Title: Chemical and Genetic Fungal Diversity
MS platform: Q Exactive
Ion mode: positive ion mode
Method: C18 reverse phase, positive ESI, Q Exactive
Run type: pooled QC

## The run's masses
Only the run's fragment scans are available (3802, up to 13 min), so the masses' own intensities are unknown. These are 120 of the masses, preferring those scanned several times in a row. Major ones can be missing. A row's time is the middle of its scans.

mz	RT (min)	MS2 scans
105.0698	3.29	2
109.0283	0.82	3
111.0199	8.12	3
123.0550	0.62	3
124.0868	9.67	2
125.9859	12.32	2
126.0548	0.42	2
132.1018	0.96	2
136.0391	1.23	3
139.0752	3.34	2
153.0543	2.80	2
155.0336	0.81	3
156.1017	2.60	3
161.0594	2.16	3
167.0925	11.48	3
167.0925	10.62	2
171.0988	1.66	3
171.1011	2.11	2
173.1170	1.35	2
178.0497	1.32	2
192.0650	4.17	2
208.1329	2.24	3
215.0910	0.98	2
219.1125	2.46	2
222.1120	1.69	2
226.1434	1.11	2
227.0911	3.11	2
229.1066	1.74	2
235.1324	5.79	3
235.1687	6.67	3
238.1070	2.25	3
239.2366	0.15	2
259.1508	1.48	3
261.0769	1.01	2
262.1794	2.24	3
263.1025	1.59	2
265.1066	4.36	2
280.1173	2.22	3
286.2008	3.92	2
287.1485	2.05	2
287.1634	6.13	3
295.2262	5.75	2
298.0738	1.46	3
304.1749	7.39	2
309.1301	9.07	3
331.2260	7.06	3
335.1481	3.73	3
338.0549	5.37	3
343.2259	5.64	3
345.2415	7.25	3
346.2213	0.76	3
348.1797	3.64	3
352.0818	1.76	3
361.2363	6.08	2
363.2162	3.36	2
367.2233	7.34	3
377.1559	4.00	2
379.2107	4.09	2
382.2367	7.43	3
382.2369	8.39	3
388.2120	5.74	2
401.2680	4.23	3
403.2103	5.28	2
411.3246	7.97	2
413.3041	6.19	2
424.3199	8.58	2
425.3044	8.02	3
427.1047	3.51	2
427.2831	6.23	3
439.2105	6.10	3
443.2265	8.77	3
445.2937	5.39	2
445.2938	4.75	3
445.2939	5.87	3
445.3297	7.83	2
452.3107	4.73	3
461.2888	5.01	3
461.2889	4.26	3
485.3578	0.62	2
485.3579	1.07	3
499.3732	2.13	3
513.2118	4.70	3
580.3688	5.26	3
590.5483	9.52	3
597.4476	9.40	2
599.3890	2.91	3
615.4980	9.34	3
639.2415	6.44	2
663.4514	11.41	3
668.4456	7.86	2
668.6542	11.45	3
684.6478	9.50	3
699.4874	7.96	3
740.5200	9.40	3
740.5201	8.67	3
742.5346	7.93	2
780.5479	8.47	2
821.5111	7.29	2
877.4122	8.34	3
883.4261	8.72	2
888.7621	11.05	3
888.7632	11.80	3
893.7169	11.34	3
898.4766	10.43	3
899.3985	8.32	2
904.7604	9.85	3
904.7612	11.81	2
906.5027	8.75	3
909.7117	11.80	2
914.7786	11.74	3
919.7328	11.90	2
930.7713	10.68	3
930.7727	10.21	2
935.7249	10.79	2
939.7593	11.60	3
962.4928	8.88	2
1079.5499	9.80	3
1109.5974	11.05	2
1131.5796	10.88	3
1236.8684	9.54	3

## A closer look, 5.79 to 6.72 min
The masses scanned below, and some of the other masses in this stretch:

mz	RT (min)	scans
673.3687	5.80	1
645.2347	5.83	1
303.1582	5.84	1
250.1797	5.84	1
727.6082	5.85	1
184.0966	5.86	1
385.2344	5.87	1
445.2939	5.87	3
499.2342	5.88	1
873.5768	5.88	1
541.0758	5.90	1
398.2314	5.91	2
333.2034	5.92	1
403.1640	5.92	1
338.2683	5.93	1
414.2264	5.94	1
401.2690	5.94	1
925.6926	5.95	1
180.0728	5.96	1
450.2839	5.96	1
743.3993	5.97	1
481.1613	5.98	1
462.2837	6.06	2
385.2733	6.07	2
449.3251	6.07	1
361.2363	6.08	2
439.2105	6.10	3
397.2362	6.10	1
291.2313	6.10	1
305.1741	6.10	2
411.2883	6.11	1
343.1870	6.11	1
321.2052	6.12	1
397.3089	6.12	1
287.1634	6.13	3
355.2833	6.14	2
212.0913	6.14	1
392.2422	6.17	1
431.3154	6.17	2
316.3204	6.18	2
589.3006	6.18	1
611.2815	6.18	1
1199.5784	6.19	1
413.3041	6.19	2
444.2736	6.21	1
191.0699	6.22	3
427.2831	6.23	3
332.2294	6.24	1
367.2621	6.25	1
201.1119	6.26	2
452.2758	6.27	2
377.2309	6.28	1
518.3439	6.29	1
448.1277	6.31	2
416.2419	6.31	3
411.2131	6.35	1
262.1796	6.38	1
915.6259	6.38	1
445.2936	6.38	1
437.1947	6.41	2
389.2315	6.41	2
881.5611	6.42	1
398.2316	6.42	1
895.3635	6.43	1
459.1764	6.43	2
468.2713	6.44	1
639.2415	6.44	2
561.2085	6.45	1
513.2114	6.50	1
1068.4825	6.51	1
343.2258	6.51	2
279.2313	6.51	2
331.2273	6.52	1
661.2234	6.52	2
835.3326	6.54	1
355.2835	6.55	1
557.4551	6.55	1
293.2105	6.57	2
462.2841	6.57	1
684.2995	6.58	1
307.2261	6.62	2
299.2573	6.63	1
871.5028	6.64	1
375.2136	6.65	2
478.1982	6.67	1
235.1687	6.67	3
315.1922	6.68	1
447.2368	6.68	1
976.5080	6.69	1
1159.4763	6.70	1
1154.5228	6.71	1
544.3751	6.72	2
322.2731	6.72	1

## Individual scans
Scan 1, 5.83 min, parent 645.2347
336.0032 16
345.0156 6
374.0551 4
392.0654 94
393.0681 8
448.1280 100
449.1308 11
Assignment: Ion formula probably C33H39O13+. What was isolated is the M+2 isotope of that ion.

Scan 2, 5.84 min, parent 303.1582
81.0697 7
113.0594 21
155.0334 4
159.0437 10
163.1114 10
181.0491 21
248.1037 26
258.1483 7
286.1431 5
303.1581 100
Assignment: Likely formula C18H22O4 ([M+H]+, ion C18H23O4+).
Peak assignments: 81.0697 C6H9+; 113.0594 C6H9O2+ (loss of C12H14O2); 155.0334 C7H7O4+ (loss of C11H16); 159.0437 C10H7O2+ (loss of C8H16O2); 163.1114 C11H15O+ (loss of C7H8O3); 181.0491 C9H9O4+ (loss of C9H14); 248.1037 C14H16O4+•; 303.1581 C18H23O4+ (precursor)
Structure candidates for C18H22O4 [M+H]+, most likely first: 15% Solanapyrone A, COc1cc(C2C(C)C=CC3CCCCC32)oc(=O)c1C=O; 10% prosolanapyrone III, CC=CC=CCCCCC=Cc1cc(OC)c(C=O)c(=O)o1; 4% C=C1CCC(=C(C)C)CC1CC1=C(O)C(=O)C(OC)=CC1=O; 71% other

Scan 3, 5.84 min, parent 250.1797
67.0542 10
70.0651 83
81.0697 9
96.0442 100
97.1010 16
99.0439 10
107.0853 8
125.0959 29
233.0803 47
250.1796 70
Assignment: Likely formula C15H23NO2 ([M+H]+, ion C15H24NO2+). Class: Organooxygen compounds.
Peak assignments: 67.0542 C5H7+ (loss of C10H17NO2); 70.0651 C4H8N+ (loss of C11H16O2); 81.0697 C6H9+ (loss of C9H15NO2); 96.0442 C5H6NO+ (loss of C10H18O); 97.1010 C7H13+ (loss of C8H11NO2); 99.0439 C5H7O2+ (loss of C10H17N); 107.0853 C8H11+ (loss of C7H13NO2); 125.0959 C8H13O+ (loss of C7H11NO); 250.1796 C15H24NO2+ (precursor)
Structure candidates for C15H23NO2 [M+H]+, most likely first: 51% 1-(2,3-dihydro-1H-pyrrol-1-yl)-2-methyldec-8-ene-1,3-dione, CC=CCCCCC(=O)C(C)C(=O)N1C=CCC1; 49% other

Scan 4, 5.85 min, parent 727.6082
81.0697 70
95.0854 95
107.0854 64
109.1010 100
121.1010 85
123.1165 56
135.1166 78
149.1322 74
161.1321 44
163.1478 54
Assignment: Low-mass fragments fit 163.1478 C12H19+, 161.1321 C12H17+, 149.1322 C11H17+, 135.1166 C10H15+, 123.1165 C9H15+, 121.1010 C9H13+, 109.1010 C8H13+, 107.0854 C8H11+, 95.0854 C7H11+, 81.0697 C6H9+. Ranked ion formulas (unconfirmed): C43H83O8+, score 0.49.

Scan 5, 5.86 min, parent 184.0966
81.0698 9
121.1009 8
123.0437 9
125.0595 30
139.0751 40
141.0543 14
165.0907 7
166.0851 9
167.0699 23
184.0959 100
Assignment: Ion formula C9H14NO3+; adduct and structure open.
Peak assignments: 81.0698 C6H9+ (loss of C3H5NO3); 123.0437 C7H7O2+ (loss of C2H7NO); 125.0595 C7H9O2+ (loss of C2H5NO); 139.0751 C8H11O2+ (loss of CH3NO); 141.0543 C7H9O3+ (loss of C2H5N); 166.0851 C9H12NO2+ (loss of H2O); 167.0699 C9H11O3+ (loss of NH3); 184.0959 C9H14NO3+ (precursor)

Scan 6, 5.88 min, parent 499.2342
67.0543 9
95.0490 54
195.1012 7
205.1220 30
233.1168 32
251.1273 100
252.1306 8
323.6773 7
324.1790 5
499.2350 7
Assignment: Ion formula C28H35O8+; adduct and structure open.
Peak assignments: 67.0543 C5H7+; 95.0490 C6H7O+; 195.1012 C11H15O3+; 205.1220 C13H17O2+; 233.1168 C14H17O3+; 251.1273 C14H19O4+; 499.2350 C28H35O8+ (precursor)
Structure candidates for C28H34O8 [M+H]+, most likely first: 21% Bisvertinol, CC=CC=CC(=O)C1=C(O)C2(C)C3C(C(=O)C=CC=CC)=C(O)C(C)=C(O)C3(C)OC2(O)C(C)(O)C1; 8% CC=CC=CC(O)=C1C(=O)C(C)=C(O)C2(C)OC3(O)C(C)(O)CC4=C(OC(C=CC)CC4=O)C3(C)C12; 71% other

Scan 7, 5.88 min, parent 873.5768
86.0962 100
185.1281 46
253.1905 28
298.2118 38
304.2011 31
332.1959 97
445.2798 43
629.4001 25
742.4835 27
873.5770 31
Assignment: Low-mass fragments fit 86.0962 C5H12N+. Commonly read as 86.0962 (leucine or isoleucine immonium), though other structures fit.

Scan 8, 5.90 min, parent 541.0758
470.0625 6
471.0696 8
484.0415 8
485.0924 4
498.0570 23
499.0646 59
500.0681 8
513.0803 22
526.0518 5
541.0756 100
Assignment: Likely formula C29H16O11 ([M+H]+, ion C29H17O11+).
Peak assignments: 471.0696 C26H15O9+ (loss of C3H2O2); 498.0570 C27H14O10+•; 499.0646 C27H15O10+ (loss of C2H2O); 513.0803 C28H17O10+ (loss of CO); 541.0756 C29H17O11+ (precursor)

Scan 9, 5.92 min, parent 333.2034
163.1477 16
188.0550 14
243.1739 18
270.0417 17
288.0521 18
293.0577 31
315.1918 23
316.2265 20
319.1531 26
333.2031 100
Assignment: Likely formula C18H30O4 ([M+Na]+, ion C18H30NaO4+).

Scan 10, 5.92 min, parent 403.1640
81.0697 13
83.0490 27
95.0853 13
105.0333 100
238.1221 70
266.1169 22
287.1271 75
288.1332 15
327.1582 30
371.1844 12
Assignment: Likely formula C24H22N2O4 ([M+H]+, ion C24H23N2O4+).
Peak assignments: 81.0697 C6H9+; 83.0490 C5H7O+; 95.0853 C7H11+; 105.0333 C7H5O+; 238.1221 C16H16NO+ (loss of C8H7NO3); 266.1169 C17H16NO2+ (loss of C7H7NO2); 287.1271 C17H19O4+ (loss of C7H4N2)

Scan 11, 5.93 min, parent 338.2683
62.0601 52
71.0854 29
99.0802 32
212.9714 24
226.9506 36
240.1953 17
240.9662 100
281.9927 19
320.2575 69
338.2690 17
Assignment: Ion formula C20H36NO3+; adduct and structure open. Much of the strong signal is not assigned to this ion.

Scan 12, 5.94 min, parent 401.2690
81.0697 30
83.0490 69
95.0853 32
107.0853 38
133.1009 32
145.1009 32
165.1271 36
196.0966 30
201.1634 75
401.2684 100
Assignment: Likely formula C25H36O4 ([M+H]+, ion C25H37O4+). Class: Prenol lipids.
Peak assignments: 81.0697 C6H9+; 83.0490 C5H7O+; 95.0853 C7H11+; 107.0853 C8H11+; 133.1009 C10H13+; 145.1009 C11H13+; 165.1271 C11H17O+; 201.1634 C15H21+; 401.2684 C25H37O4+ (precursor)

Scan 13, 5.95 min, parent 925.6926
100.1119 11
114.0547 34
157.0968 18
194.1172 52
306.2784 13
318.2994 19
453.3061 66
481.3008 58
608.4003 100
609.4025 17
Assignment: Low-mass fragments fit 157.0968 C7H13N2O2+, 114.0547 C5H8NO2+, 100.1119 C6H14N+.

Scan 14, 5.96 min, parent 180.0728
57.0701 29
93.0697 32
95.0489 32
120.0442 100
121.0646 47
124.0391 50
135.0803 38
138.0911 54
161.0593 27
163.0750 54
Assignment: Low-mass fragments fit 57.0701 C4H9+.

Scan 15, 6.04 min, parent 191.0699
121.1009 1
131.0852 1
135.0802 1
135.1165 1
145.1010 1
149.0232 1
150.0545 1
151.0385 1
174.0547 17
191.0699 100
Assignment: Ion formula C11H11O3+; adduct and structure open. A better scan would help confirm this.

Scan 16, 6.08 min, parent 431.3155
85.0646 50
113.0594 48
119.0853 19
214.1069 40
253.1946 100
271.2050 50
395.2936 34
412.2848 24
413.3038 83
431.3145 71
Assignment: Ion formula probably C27H43O4+. Class: Steroids and steroid derivatives. May be an in-source fragment.
Peak assignments: 85.0646 C5H9O+; 113.0594 C6H9O2+; 119.0853 C9H11+; 253.1946 C19H25+ (loss of C8H18O4); 271.2050 C19H27O+ (loss of C8H16O3); 395.2936 C27H39O2+ (loss of 2 H2O); 413.3038 C27H41O3+ (loss of H2O); 431.3145 C27H43O4+ (precursor)

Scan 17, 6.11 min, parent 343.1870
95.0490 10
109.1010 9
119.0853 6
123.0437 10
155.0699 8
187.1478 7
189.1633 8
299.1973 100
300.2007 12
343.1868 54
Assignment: Likely formula C19H28O4 ([M+Na]+, ion C19H28NaO4+).
Peak assignments: 95.0490 C6H7O+; 109.1010 C8H13+; 119.0853 C9H11+; 123.0437 C7H7O2+; 155.0699 C8H11O3+ (loss of C11H17NaO); 187.1478 C14H19+ (loss of C5H9NaO4); 189.1633 C14H21+ (loss of C5H7NaO4); 299.1973 C18H28NaO2+ (loss of CO2); 343.1868 C19H28NaO4+ (precursor)

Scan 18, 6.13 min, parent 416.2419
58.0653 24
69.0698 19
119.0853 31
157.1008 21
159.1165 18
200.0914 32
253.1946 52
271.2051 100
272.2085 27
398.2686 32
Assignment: Likely formula C24H33NO5 ([M+H]+, ion C24H34NO5+).
Peak assignments: 58.0653 C3H8N+; 69.0698 C5H9+; 119.0853 C9H11+; 157.1008 C12H13+; 159.1165 C12H15+; 200.0914 C9H14NO4+; 253.1946 C19H25+ (loss of C5H9NO5); 271.2051 C19H27O+ (loss of C5H7NO4)

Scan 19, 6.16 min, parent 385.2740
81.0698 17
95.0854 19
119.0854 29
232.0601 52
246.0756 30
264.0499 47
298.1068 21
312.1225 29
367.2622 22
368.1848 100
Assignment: Ion formula probably C25H37O3+. Much of the strong signal is not assigned to this ion.

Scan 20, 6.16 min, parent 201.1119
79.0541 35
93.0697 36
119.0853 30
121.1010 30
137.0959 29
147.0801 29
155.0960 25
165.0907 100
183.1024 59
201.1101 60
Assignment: Likely formula C10H16O4 ([M+H]+, ion C10H17O4+).
Peak assignments: 79.0541 C6H7+ (loss of C4H10O4); 93.0697 C7H9+ (loss of C3H8O4); 119.0853 C9H11+; 121.1010 C9H13+ (loss of CH4O4); 137.0959 C9H13O+ (loss of CH2O2 + H2O); 147.0801 C10H11O+ (loss of 3 H2O); 165.0907 C10H13O2+ (loss of 2 H2O); 201.1101 C10H17O4+ (precursor)

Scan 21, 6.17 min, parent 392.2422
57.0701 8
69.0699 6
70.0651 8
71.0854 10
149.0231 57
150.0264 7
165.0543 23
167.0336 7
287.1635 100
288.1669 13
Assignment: Likely formula C22H30O5 ([M+NH4]+, ion C22H34NO5+).
Peak assignments: 57.0701 C4H9+; 69.0699 C5H9+; 71.0854 C5H11+; 149.0231 C8H5O3+; 165.0543 C9H9O3+; 167.0336 C8H7O4+; 287.1635 C18H23O3+ (loss of C4H11NO2)

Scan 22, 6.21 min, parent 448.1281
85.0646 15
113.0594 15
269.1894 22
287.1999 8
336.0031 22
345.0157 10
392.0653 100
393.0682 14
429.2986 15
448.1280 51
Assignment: Reads as metal adduct ion.

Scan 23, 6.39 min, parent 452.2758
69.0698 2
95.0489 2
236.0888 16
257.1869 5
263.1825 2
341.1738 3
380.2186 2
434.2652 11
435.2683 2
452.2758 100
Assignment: Likely Antibiotic PF 1052, CCC(C)C1C(=O)C(=C(O)C2C3C(C)CC(C)CC3C=CC2C2(C)OC2C)C(=O)N1C or a close isomer (C26H39NO4, [M+Na]+).
Peak assignments: 69.0698 C5H9+; 95.0489 C6H7O+; 236.0888 C10H15NNaO4+; 257.1869 C16H26NaO+ (loss of C10H13NO3); 341.1738 C21H25O4+; 380.2186 C22H31NNaO3+ (loss of C4H8O); 434.2652 C26H37NNaO3+ (loss of H2O); 452.2758 C26H39NNaO4+ (precursor)
Structure candidates for C26H39NO4 [M+Na]+, most likely first: 46% Antibiotic PF 1052, CCC(C)C1C(=O)C(=C(O)C2C3C(C)CC(C)CC3C=CC2C2(C)OC2C)C(=O)N1C; 5% C=C(C(C)O)C1C=CC2CC(C)CC(C)C2C1C(O)=C1C(=O)C(C(C)CC)N(C)C1=O; 3% Trichobotrysin A, CCC(C)C1C(=O)C(=C(O)C2C3C(C)CCCC3C=C(C)C2C2(C)OC2C)C(=O)N1C; 3% Myceliothermophin F, CC=C(C)C1C(C)=CC2(C)CC(C)(O)CCC2C1C(=O)C1=CC(O)(CC(C)C)NC1=O; 43% other

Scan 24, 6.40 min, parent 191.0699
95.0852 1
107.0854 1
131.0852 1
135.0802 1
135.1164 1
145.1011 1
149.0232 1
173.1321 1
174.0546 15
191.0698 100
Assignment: Ion formula probably C11H11O3+. A better scan would help confirm this.

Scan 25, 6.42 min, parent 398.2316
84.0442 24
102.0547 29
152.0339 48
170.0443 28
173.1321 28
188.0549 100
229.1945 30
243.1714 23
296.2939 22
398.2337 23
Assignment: Likely formula C24H31NO4 ([M+H]+, ion C24H32NO4+). Class: Pyrrolines.
Peak assignments: 84.0442 C4H6NO+; 102.0547 C4H8NO2+; 152.0339 C7H6NO3+; 170.0443 C7H8NO4+; 173.1321 C13H17+; 229.1945 C17H25+ (loss of C7H7NO4); 398.2337 C24H32NO4+ (precursor)
Structure candidates for C24H31NO4 [M+H]+, most likely first: 15% Altercrasin E, CC=CC1C=C2C=CC3CC(C)CCC3C2(C)C(=O)C12C(=O)NC(C(C)O)C2=O; 10% CC=CC=CC1C=CC2CC(C)C=CC2C1(C)C(O)=C1C(=O)NC(C(C)O)C1=O (in silico); 75% other

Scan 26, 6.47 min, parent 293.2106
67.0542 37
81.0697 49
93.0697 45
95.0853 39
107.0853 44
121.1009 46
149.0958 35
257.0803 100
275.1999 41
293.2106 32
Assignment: Ion formula C18H29O3+; adduct and structure open.
Peak assignments: 67.0542 C5H7+; 81.0697 C6H9+; 93.0697 C7H9+; 95.0853 C7H11+ (loss of C11H18O3); 107.0853 C8H11+ (loss of C10H18O3); 121.1009 C9H13+ (loss of C9H16O3); 149.0958 C10H13O+ (loss of C8H16O2); 275.1999 C18H27O2+ (loss of H2O); 293.2106 C18H29O3+ (precursor)

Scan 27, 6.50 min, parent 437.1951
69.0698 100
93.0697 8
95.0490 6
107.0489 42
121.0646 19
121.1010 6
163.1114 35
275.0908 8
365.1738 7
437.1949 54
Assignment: Ion formula probably C26H29O6+.
Peak assignments: 69.0698 C5H9+; 93.0697 C7H9+; 95.0490 C6H7O+; 107.0489 C7H7O+; 121.0646 C8H9O+; 121.1010 C9H13+; 163.1114 C11H15O+; 275.0908 C15H15O5+ (loss of C11H14O); 365.1738 C23H25O4+ (loss of C3H4O2); 437.1949 C26H29O6+ (precursor)

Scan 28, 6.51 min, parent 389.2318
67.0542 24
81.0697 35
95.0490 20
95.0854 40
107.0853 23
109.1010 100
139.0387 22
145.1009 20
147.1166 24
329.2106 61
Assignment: Likely formula C23H32O5 ([M+H]+, ion C23H33O5+). Class: Prenol lipids.
Peak assignments: 67.0542 C5H7+; 81.0697 C6H9+; 95.0490 C6H7O+; 95.0854 C7H11+; 107.0853 C8H11+; 109.1010 C8H13+; 139.0387 C7H7O3+; 145.1009 C11H13+; 147.1166 C11H15+; 329.2106 C21H29O3+ (loss of C2H4O2)
Structure candidates for C23H32O5 [M+H]+, most likely first: 11% Tricycloalternarene b, CC(=O)OCC(C)=CCCC(C)C1=CCC2(C)OC3=C(CC12)C(=O)C(O)CC3; 4% CC(=O)OC(C)(C)C=CCC(C)C1=CCC2(C)OC3=C(CC12)C(=O)C(O)CC3 (in silico); 4% CC(=O)OCC(C)=CCCC(C)C1=CCC2(C)OC3=C(CC12)C(=O)CCC3O (in silico); 81% other

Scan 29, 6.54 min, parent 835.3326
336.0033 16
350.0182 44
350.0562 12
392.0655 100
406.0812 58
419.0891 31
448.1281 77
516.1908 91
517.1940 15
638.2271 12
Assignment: Unknown.

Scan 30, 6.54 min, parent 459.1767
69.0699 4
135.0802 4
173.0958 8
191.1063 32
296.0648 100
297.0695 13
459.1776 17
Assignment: Likely formula C26H28O6 ([M+Na]+, ion C26H28NaO6+).
Peak assignments: 135.0802 C9H11O+; 173.0958 C12H13O+; 191.1063 C12H15O2+; 296.0648 C15H13NaO5+•; 459.1776 C26H28NaO6+ (precursor)

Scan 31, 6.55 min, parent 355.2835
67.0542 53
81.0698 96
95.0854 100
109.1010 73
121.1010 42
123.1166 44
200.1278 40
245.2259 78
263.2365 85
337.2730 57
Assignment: Likely formula C21H38O4 ([M+H]+, ion C21H39O4+).
Peak assignments: 67.0542 C5H7+; 81.0698 C6H9+; 95.0854 C7H11+; 109.1010 C8H13+; 121.1010 C9H13+; 123.1166 C9H15+; 245.2259 C18H29+; 263.2365 C18H31O+ (loss of C3H8O3); 337.2730 C21H37O3+ (loss of H2O)

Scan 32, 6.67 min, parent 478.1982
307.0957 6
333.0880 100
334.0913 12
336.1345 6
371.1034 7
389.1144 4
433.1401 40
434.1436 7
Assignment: Mass differences fit C2H7N to 433.1401. Ranked ion formulas (unconfirmed): C24H33NO7P+, score 0.72. Top candidate: [M+H]+ of C24H32NO7P. Assuming C24H33NO7P+: peaks explained: 433.1401 C22H26O7P+, 389.1144 C20H22O6P+, 336.1345 C17H23NO4P+, 333.0880 C17H18O5P+.

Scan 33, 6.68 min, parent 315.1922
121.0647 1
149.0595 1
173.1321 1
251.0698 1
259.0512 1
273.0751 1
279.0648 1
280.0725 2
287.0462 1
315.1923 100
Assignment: Ion formula probably C18H28NaO3+. A better scan would help confirm this.

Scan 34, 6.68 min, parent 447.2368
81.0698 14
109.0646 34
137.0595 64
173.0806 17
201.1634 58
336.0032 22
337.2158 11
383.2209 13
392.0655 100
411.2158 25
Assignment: Ion formula C25H35O7+; adduct and structure open.
Peak assignments: 81.0698 C6H9+; 109.0646 C7H9O+; 137.0595 C8H9O2+; 173.0806 C8H13O4+; 201.1634 C15H21+; 337.2158 C23H29O2+ (loss of C2H6O5); 383.2209 C24H31O4+ (loss of CH2O2 + H2O); 411.2158 C25H31O5+ (loss of 2 H2O)

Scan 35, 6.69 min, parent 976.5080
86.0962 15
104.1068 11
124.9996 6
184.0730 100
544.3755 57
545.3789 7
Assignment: Low-mass fragments fit 104.1068 C5H14NO+, 86.0962 C5H12N+.

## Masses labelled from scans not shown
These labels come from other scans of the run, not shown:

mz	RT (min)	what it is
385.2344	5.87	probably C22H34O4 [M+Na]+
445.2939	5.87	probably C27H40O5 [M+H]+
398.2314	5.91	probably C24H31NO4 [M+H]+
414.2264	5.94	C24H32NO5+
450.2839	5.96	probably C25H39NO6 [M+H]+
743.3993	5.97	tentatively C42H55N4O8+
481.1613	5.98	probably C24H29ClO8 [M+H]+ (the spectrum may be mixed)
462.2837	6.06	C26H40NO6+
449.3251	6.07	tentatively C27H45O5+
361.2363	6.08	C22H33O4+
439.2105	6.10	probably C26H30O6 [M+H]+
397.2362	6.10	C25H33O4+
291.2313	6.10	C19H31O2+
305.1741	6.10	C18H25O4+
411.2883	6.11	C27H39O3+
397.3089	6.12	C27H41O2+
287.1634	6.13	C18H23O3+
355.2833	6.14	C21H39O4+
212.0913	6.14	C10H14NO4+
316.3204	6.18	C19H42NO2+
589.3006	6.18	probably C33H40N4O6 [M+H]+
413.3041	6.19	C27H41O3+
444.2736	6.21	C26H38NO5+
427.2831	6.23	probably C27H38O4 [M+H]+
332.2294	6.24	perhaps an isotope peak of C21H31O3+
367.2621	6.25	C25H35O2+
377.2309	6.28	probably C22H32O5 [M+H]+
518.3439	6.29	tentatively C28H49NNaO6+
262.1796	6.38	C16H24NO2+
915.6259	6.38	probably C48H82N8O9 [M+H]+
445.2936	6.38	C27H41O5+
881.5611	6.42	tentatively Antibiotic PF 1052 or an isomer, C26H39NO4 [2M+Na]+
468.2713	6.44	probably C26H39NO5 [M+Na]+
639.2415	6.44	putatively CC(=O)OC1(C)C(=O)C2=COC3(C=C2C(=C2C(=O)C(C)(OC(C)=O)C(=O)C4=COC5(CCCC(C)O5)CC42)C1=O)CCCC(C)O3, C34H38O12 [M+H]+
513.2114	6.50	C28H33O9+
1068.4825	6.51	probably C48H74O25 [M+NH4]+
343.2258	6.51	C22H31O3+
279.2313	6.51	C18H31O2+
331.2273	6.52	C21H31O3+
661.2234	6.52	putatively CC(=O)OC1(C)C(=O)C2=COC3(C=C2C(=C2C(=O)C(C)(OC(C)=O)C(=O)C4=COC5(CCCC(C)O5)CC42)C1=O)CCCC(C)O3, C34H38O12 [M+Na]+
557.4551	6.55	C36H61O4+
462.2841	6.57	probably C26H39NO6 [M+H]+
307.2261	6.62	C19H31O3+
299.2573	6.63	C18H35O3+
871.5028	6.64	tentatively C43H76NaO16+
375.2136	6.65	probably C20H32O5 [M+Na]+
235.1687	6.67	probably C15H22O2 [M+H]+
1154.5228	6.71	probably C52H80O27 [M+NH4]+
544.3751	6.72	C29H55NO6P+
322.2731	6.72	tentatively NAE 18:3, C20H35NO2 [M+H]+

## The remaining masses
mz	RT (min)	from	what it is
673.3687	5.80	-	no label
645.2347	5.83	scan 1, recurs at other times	perhaps an isotope peak of C33H39O13+ (perhaps background, or a peak's tail)
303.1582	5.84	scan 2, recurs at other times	probably C18H22O4 [M+H]+ (perhaps background, or a peak's tail)
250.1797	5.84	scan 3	probably C15H23NO2 [M+H]+
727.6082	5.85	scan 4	no label
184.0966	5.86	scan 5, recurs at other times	C9H14NO3+ (perhaps background, or a peak's tail)
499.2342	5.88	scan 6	C28H35O8+
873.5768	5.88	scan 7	no label
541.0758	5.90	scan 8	probably C29H16O11 [M+H]+
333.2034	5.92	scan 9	probably C18H30O4 [M+Na]+
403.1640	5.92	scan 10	probably C24H22N2O4 [M+H]+
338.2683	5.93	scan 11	probably C20H36NO3+ (the spectrum may be mixed)
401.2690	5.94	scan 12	probably C25H36O4 [M+H]+
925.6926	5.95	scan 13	no label
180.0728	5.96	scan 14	no label
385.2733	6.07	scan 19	tentatively C25H37O3+ (the spectrum may be mixed)
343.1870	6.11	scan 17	probably C19H28O4 [M+Na]+
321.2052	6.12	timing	probably [M+H]+ of the molecule that gives 343.1870 (C19H28O4)
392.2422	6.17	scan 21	probably C22H30O5 [M+NH4]+
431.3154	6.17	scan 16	tentatively C27H43O4+
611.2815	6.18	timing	probably [M+Na]+ of the molecule that gives 589.3006 (C33H40N4O6)
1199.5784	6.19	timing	probably [2M+Na]+ of the molecule that gives 589.3006 (C33H40N4O6)
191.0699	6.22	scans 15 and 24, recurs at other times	probably C11H11O3+ (perhaps background, or a peak's tail)
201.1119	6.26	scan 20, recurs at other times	probably C10H16O4 [M+H]+ (perhaps background, or a peak's tail)
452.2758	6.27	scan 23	likely Antibiotic PF 1052 or an isomer, C26H39NO4 [M+Na]+
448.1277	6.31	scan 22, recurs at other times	probably a metal adduct ion (perhaps background, or a peak's tail)
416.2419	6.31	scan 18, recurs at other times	probably C24H33NO5 [M+H]+ (perhaps background, or a peak's tail)
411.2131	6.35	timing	probably [M+Na]+ of the molecule that gives 389.2315 (C23H32O5)
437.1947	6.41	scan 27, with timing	probably [M+H]+ of the molecule that gives 459.1764 (C26H28O6)
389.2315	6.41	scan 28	probably C23H32O5 [M+H]+
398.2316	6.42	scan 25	probably C24H31NO4 [M+H]+
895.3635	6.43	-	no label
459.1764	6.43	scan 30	probably C26H28O6 [M+Na]+
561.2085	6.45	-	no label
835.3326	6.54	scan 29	no label
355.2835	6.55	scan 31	probably C21H38O4 [M+H]+
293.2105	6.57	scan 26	C18H29O3+
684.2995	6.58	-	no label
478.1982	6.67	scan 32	no label
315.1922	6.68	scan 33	tentatively C18H28NaO3+
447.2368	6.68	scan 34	C25H35O7+
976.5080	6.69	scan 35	no label
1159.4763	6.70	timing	probably [M+Na]+ of the molecule that gives 1154.5228 (C52H80O27)

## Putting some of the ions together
- At 6.11 min, 2 masses probably come from one molecule, C19H28O4: 343.1870 [M+Na]+ and 321.2052 [M+H]+.
- At 6.18 min, 3 masses probably come from one molecule, C33H40N4O6: 589.3006 [M+H]+, 611.2815 [M+Na]+ and 1199.5784 [2M+Na]+.
- At 6.41 min, 2 masses probably come from one molecule, C23H32O5: 389.2315 [M+H]+ and 411.2131 [M+Na]+.
- At 6.43 min, 2 masses probably come from one molecule, C26H28O6: 459.1764 [M+Na]+ and 437.1947 [M+H]+.
- At 6.71 min, 2 masses probably come from one molecule, C52H80O27: 1154.5228 [M+NH4]+ and 1159.4763 [M+Na]+.